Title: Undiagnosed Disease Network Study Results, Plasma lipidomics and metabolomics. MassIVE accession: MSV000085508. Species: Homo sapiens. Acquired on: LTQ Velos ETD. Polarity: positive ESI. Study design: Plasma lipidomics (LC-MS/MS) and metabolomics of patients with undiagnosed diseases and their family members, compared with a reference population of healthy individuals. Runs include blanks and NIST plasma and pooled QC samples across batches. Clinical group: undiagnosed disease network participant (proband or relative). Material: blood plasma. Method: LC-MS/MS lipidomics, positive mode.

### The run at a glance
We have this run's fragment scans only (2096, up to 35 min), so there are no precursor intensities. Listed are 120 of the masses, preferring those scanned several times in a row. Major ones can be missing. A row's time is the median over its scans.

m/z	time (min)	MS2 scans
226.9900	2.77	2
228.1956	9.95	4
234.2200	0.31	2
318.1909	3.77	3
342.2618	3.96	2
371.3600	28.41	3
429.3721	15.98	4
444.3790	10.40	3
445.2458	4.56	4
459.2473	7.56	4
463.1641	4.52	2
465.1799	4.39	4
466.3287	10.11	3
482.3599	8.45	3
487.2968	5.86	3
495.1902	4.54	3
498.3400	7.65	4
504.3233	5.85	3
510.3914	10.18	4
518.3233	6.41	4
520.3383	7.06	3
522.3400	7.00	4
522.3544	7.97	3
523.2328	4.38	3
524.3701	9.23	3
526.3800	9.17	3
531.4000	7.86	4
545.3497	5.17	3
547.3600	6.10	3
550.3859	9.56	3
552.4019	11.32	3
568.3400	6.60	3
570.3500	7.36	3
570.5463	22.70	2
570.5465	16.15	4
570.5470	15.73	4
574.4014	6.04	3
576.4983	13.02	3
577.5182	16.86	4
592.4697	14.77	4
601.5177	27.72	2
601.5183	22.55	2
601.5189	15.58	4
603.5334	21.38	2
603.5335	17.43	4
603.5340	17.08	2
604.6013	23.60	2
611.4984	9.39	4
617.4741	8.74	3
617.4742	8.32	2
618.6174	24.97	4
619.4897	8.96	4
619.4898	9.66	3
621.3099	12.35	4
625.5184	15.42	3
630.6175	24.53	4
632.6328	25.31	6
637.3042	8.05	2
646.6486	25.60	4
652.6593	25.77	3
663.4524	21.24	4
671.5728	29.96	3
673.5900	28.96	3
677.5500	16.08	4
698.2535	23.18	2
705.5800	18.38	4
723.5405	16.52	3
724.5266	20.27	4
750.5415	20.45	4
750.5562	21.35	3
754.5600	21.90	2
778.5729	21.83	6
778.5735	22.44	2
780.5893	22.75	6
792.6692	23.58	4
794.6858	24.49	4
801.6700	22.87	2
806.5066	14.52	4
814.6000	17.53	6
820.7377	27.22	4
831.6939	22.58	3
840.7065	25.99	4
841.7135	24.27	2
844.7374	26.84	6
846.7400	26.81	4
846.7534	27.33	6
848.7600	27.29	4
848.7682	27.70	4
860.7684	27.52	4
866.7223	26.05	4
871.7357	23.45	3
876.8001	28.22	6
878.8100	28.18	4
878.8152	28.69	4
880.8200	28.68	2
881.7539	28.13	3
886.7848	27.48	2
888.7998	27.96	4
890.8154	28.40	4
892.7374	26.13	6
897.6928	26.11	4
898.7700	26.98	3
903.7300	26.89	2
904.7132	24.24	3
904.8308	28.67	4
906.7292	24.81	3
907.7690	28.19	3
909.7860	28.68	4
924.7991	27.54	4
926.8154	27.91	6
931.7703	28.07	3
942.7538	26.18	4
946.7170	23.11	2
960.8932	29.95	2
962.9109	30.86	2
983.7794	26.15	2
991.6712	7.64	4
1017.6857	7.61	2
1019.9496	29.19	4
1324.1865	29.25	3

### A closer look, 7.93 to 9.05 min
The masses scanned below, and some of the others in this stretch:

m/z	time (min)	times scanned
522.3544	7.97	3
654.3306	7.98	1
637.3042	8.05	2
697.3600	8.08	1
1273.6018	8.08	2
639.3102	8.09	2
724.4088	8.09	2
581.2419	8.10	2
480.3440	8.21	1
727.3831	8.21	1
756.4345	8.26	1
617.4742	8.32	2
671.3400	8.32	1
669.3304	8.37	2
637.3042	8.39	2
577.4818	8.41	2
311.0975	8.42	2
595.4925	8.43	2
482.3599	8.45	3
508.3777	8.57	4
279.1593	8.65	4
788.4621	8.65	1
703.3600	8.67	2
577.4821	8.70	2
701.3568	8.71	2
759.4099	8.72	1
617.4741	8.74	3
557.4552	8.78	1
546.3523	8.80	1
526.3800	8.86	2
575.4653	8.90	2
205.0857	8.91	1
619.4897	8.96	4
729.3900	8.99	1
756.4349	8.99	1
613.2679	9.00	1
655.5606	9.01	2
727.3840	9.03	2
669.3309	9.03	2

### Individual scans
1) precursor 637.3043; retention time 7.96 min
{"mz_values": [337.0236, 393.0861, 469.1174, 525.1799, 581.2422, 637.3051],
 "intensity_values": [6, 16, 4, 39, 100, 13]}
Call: Ion formula probably C33H51O8P2+. Another ion of the same compound would help confirm this. Confidence 0.73.
Fragment ions: 337.0236: C11H15O8P2+; 393.0861: C15H23O8P2+; 469.1174: C21H27O8P2+; 525.1799: C25H35O8P2+; 581.2422: C29H43O8P2+ loss of C4H8; 637.3051: C33H51O8P2+ precursor

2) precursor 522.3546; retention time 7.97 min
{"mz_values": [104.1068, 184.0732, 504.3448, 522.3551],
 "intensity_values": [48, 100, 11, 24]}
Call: [M+H]+ of LPC 18:1, C26H52NO7P (rule-based lipid annotation).
Fragment ions: 104.1068: C5H14NO+; 184.0732: C5H15NO4P+; 504.3448: C26H51NO6P+ loss of H2O; 522.3551: C26H53NO7P+ precursor

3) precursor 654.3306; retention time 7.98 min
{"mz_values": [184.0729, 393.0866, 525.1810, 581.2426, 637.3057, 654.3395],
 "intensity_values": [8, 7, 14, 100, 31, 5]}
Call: Ion formula probably C33H54NO8P2+. Confidence 0.58.
Candidates for C33H50O8P2 [M+NH4]+, with the chance of each: CC(C)(C)c1ccc(OP2(=O)OCC3(CO2)COP(=O)(Oc2ccc(C(C)(C)C)cc2C(C)(C)C)OC3)c(C(C)(C)C)c1: 33%; something else: 67%
Fragment ions: 184.0729: C5H15NO4P+; 393.0866: C15H23O8P2+; 525.1810: C25H35O8P2+; 581.2426: C29H43O8P2+ loss of C4H11N; 637.3057: C33H51O8P2+ loss of NH3; 654.3395: C33H54NO8P2+ precursor

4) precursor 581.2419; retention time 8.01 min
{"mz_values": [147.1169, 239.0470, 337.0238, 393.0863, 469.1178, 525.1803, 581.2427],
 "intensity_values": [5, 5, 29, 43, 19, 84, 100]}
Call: Precursor loses C4H8 to 525.1803. By mass alone: 147.1169 C11H15+. Tentative formulas, best first: C29H43O8P2+ 0.28.

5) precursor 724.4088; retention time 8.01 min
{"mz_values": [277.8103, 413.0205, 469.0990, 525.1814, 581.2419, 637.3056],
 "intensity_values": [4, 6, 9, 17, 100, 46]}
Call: Tentative formulas, best first: C38H64NO8P2+ 0.19; C34H62NO15+ 0.11.

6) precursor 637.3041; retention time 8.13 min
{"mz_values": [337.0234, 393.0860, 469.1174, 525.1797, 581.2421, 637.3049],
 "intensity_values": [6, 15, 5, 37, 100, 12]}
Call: Ion formula probably C33H51O8P2+. Another ion of the same compound would help confirm this. Confidence 0.72.
Fragment ions: 337.0234: C11H15O8P2+; 393.0860: C15H23O8P2+; 469.1174: C21H27O8P2+; 525.1797: C25H35O8P2+; 581.2421: C29H43O8P2+ loss of C4H8; 637.3049: C33H51O8P2+ precursor

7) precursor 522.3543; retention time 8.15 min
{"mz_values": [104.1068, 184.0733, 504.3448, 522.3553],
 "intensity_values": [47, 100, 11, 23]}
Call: LPC 18:1, C26H52NO7P, [M+H]+; lysophosphatidylcholine by its class-specific fragments.
Fragment ions: 104.1068: C5H14NO+; 184.0733: C5H15NO4P+; 504.3448: C26H51NO6P+ loss of H2O; 522.3553: C26H53NO7P+ precursor

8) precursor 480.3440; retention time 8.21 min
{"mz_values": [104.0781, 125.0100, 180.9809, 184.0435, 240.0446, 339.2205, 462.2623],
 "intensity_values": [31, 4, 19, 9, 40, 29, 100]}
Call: Ion formula probably C24H51NO6P+. A better scan would help confirm this. Some main peaks are unassigned, so the spectrum may be mixed.

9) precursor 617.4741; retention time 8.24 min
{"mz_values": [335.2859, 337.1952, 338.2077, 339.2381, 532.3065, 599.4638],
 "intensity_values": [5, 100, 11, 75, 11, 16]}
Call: Precursor loses H2O to 599.4638. Tentative formulas, best first: C33H65N2O8+ 0.32.

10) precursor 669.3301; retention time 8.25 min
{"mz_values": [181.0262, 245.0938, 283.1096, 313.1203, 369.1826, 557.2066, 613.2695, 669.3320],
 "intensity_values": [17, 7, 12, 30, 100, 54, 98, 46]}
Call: Precursor loses C4H8 to 613.2695. Tentative formulas, best first: C34H55O9P2+ 0.20.

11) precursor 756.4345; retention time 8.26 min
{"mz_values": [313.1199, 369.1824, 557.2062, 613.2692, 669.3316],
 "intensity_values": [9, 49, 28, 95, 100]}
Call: Tentative formulas, best first: C33H67NNaO16+ 0.17.

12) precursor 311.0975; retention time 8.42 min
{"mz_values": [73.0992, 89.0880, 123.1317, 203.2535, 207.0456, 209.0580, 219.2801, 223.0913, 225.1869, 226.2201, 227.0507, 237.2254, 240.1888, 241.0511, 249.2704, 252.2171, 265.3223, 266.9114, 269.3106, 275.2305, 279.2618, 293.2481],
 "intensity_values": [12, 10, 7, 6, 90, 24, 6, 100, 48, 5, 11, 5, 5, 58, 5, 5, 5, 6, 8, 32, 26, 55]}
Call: Reads as siloxane background ion. A better scan would help confirm this. Confidence 0.93.

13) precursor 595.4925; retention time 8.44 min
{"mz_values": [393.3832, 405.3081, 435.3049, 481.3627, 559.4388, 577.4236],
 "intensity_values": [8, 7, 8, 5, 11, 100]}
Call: Ion formula probably C36H67O6+. A better scan would help confirm this. Some main peaks are unassigned, so the spectrum may be mixed.

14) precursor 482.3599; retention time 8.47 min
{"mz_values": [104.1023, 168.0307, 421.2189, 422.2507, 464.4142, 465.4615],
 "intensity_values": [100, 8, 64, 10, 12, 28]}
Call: Ion formula C24H53NO6P+; adduct and structure open. A better scan would help confirm this. Some main peaks are unassigned, so the spectrum may be mixed.

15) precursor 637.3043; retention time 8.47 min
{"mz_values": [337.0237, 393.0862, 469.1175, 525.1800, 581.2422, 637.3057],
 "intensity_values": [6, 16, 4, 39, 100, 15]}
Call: Tentatively CC(C)(C)c1ccc(OP2(=O)OCC3(CO2)COP(=O)(Oc2ccc(C(C)(C)C)cc2C(C)(C)C)OC3)c(C(C)(C)C)c1 (C33H50O8P2, [M+H]+). A better scan would help confirm this. Confidence 0.59.
Candidates for C33H50O8P2 [M+H]+, with the chance of each: CC(C)(C)c1ccc(OP2(=O)OCC3(CO2)COP(=O)(Oc2ccc(C(C)(C)C)cc2C(C)(C)C)OC3)c(C(C)(C)C)c1: 59%; something else: 41%
Fragment ions: 337.0237: C11H15O8P2+; 393.0862: C15H23O8P2+; 469.1175: C21H27O8P2+; 525.1800: C25H35O8P2+; 581.2422: C29H43O8P2+ loss of C4H8; 637.3057: C33H51O8P2+ precursor

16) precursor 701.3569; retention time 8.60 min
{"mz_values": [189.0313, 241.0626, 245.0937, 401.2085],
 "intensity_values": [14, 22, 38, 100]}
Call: Ion formula probably C35H59O10P2+. Confidence 0.75.
Fragment ions: 189.0313: C7H10O4P+; 241.0626: C11H14O4P+; 245.0937: C11H18O4P+; 401.2085: C20H34O6P+

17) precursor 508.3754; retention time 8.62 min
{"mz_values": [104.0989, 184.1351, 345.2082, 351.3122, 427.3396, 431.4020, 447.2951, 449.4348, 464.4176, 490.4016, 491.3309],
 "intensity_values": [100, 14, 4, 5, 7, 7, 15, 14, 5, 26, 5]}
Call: Ion formula probably C26H55NO6P+. Some main peaks are unassigned, so the spectrum may be mixed.

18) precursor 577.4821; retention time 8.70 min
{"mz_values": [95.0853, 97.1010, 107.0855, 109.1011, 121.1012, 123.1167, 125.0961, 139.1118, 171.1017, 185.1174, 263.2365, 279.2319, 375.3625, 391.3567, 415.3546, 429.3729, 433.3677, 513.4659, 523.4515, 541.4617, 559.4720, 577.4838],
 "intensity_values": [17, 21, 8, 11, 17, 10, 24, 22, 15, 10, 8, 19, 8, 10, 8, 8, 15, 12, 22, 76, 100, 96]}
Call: Ion formula C36H65O5+; adduct and structure open. Confidence 0.99.
Fragment ions: 95.0853: C7H11+; 97.1010: C7H13+; 107.0855: C8H11+; 109.1011: C8H13+; 121.1012: C9H13+; 123.1167: C9H15+; 125.0961: C8H13O+; 139.1118: C9H15O+; 171.1017: C9H15O3+; 185.1174: C10H17O3+; 263.2365: C18H31O+; 279.2319: C18H31O2+; 375.3625: C26H47O+; 391.3567: C26H47O2+; 429.3729: C29H49O2+; 433.3677: C28H49O3+; 513.4659: C35H61O2+ loss of CH2O2 + H2O; 523.4515: C36H59O2+ loss of 3 H2O; 541.4617: C36H61O3+ loss of 2 H2O; 559.4720: C36H63O4+ loss of H2O; 577.4838: C36H65O5+ precursor

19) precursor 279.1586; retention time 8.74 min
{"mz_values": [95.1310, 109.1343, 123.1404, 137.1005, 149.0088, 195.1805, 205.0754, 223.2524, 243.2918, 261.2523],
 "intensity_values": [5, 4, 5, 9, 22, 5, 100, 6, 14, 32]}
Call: Ion formula C16H23O4+; adduct and structure open. A better scan would help confirm this. Some main peaks are unassigned, so the spectrum may be mixed.

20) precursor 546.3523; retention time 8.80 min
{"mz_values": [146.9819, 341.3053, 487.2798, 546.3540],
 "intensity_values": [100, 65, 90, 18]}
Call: Probably LPC 18:0, C26H54NO7P, as [M+Na]+. Confidence 0.74.
Fragment ions: 146.9819: C2H5NaO4P+; 341.3053: C21H41O3+; 487.2798: C23H45NaO7P+ loss of C3H9N; 546.3540: C26H54NNaO7P+ precursor

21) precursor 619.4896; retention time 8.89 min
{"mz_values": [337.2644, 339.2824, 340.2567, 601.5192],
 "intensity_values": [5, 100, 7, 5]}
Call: Ion formula probably C36H68NaO6+. A better scan would help confirm this.

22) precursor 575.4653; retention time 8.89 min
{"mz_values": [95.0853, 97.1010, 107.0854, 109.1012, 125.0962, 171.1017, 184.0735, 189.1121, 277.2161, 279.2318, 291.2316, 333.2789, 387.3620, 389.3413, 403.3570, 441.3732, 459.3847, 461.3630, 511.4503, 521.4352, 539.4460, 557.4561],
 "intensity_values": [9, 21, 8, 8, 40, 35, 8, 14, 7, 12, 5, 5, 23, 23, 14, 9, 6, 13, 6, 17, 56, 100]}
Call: Ion formula C36H63O5+; adduct and structure open. Confidence 0.96.
Fragment ions: 95.0853: C7H11+; 97.1010: C7H13+; 107.0854: C8H11+; 109.1012: C8H13+; 125.0962: C8H13O+; 171.1017: C9H15O3+; 189.1121: C9H17O4+; 277.2161: C18H29O2+; 279.2318: C18H31O2+; 291.2316: C19H31O2+; 333.2789: C22H37O2+; 387.3620: C27H47O+; 389.3413: C26H45O2+; 403.3570: C27H47O2+; 441.3732: C30H49O2+; 459.3847: C30H51O3+; 461.3630: C29H49O4+; 511.4503: C35H59O2+ loss of CH2O2 + H2O; 521.4352: C36H57O2+ loss of 3 H2O; 539.4460: C36H59O3+ loss of 2 H2O; 557.4561: C36H61O4+ loss of H2O

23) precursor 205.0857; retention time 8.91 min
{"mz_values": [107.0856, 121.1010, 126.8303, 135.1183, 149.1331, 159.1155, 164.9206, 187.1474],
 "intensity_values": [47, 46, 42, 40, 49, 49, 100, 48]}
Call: Ion formula probably C12H13O3+. A better scan would help confirm this.

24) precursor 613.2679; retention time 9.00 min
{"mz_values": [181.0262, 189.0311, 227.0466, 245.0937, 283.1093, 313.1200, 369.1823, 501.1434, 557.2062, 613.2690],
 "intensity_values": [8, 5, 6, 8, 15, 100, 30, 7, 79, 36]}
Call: Precursor loses C4H8 to 557.2062. Tentative formulas, best first: C30H47O9P2+ 0.37.

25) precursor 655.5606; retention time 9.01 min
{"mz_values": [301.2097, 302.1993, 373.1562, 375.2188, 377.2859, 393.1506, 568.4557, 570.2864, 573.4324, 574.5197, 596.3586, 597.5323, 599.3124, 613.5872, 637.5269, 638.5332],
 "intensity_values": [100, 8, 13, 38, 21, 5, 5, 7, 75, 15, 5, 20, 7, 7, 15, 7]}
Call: Ion formula probably C38H75N2O6+.

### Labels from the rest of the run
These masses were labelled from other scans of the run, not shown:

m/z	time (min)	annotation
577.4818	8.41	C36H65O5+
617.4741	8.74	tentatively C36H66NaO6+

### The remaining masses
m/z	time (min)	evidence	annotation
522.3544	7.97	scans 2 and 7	LPC 18:1, C26H52NO7P [M+H]+
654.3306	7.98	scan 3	tentatively C33H54NO8P2+
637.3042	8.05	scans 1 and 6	tentatively C33H51O8P2+
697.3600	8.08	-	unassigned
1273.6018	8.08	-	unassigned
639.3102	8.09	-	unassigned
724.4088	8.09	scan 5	unassigned
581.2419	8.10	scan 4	unassigned
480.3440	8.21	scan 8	tentatively C24H51NO6P+ (the spectrum may be mixed)
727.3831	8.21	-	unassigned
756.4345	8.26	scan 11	unassigned
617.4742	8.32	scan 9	unassigned
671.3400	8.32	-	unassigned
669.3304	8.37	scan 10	unassigned
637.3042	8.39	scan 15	tentatively CC(C)(C)c1ccc(OP2(=O)OCC3(CO2)COP(=O)(Oc2ccc(C(C)(C)C)cc2C(C)(C)C)OC3)c(C(C)(C)C)c1, C33H50O8P2 [M+H]+, usually a lab contaminant
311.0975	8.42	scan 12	probably a siloxane background ion
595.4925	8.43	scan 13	tentatively C36H67O6+ (the spectrum may be mixed)
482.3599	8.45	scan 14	probably C24H53NO6P+ (the spectrum may be mixed)
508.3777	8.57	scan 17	tentatively C26H55NO6P+ (the spectrum may be mixed)
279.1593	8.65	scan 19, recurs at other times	probably C16H23O4+ (the spectrum may be mixed) (perhaps background, or a peak's tail)
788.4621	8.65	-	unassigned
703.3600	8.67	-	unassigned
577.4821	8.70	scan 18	C36H65O5+
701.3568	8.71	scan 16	tentatively C35H59O10P2+
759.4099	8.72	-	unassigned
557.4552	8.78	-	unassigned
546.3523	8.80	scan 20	likely LPC 18:0, C26H54NO7P [M+Na]+
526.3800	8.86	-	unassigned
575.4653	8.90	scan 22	C36H63O5+
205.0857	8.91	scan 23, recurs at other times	tentatively C12H13O3+ (perhaps background, or a peak's tail)
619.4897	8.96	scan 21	tentatively C36H68NaO6+
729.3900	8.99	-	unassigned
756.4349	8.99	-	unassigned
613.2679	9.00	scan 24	unassigned
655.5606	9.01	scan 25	tentatively C38H75N2O6+
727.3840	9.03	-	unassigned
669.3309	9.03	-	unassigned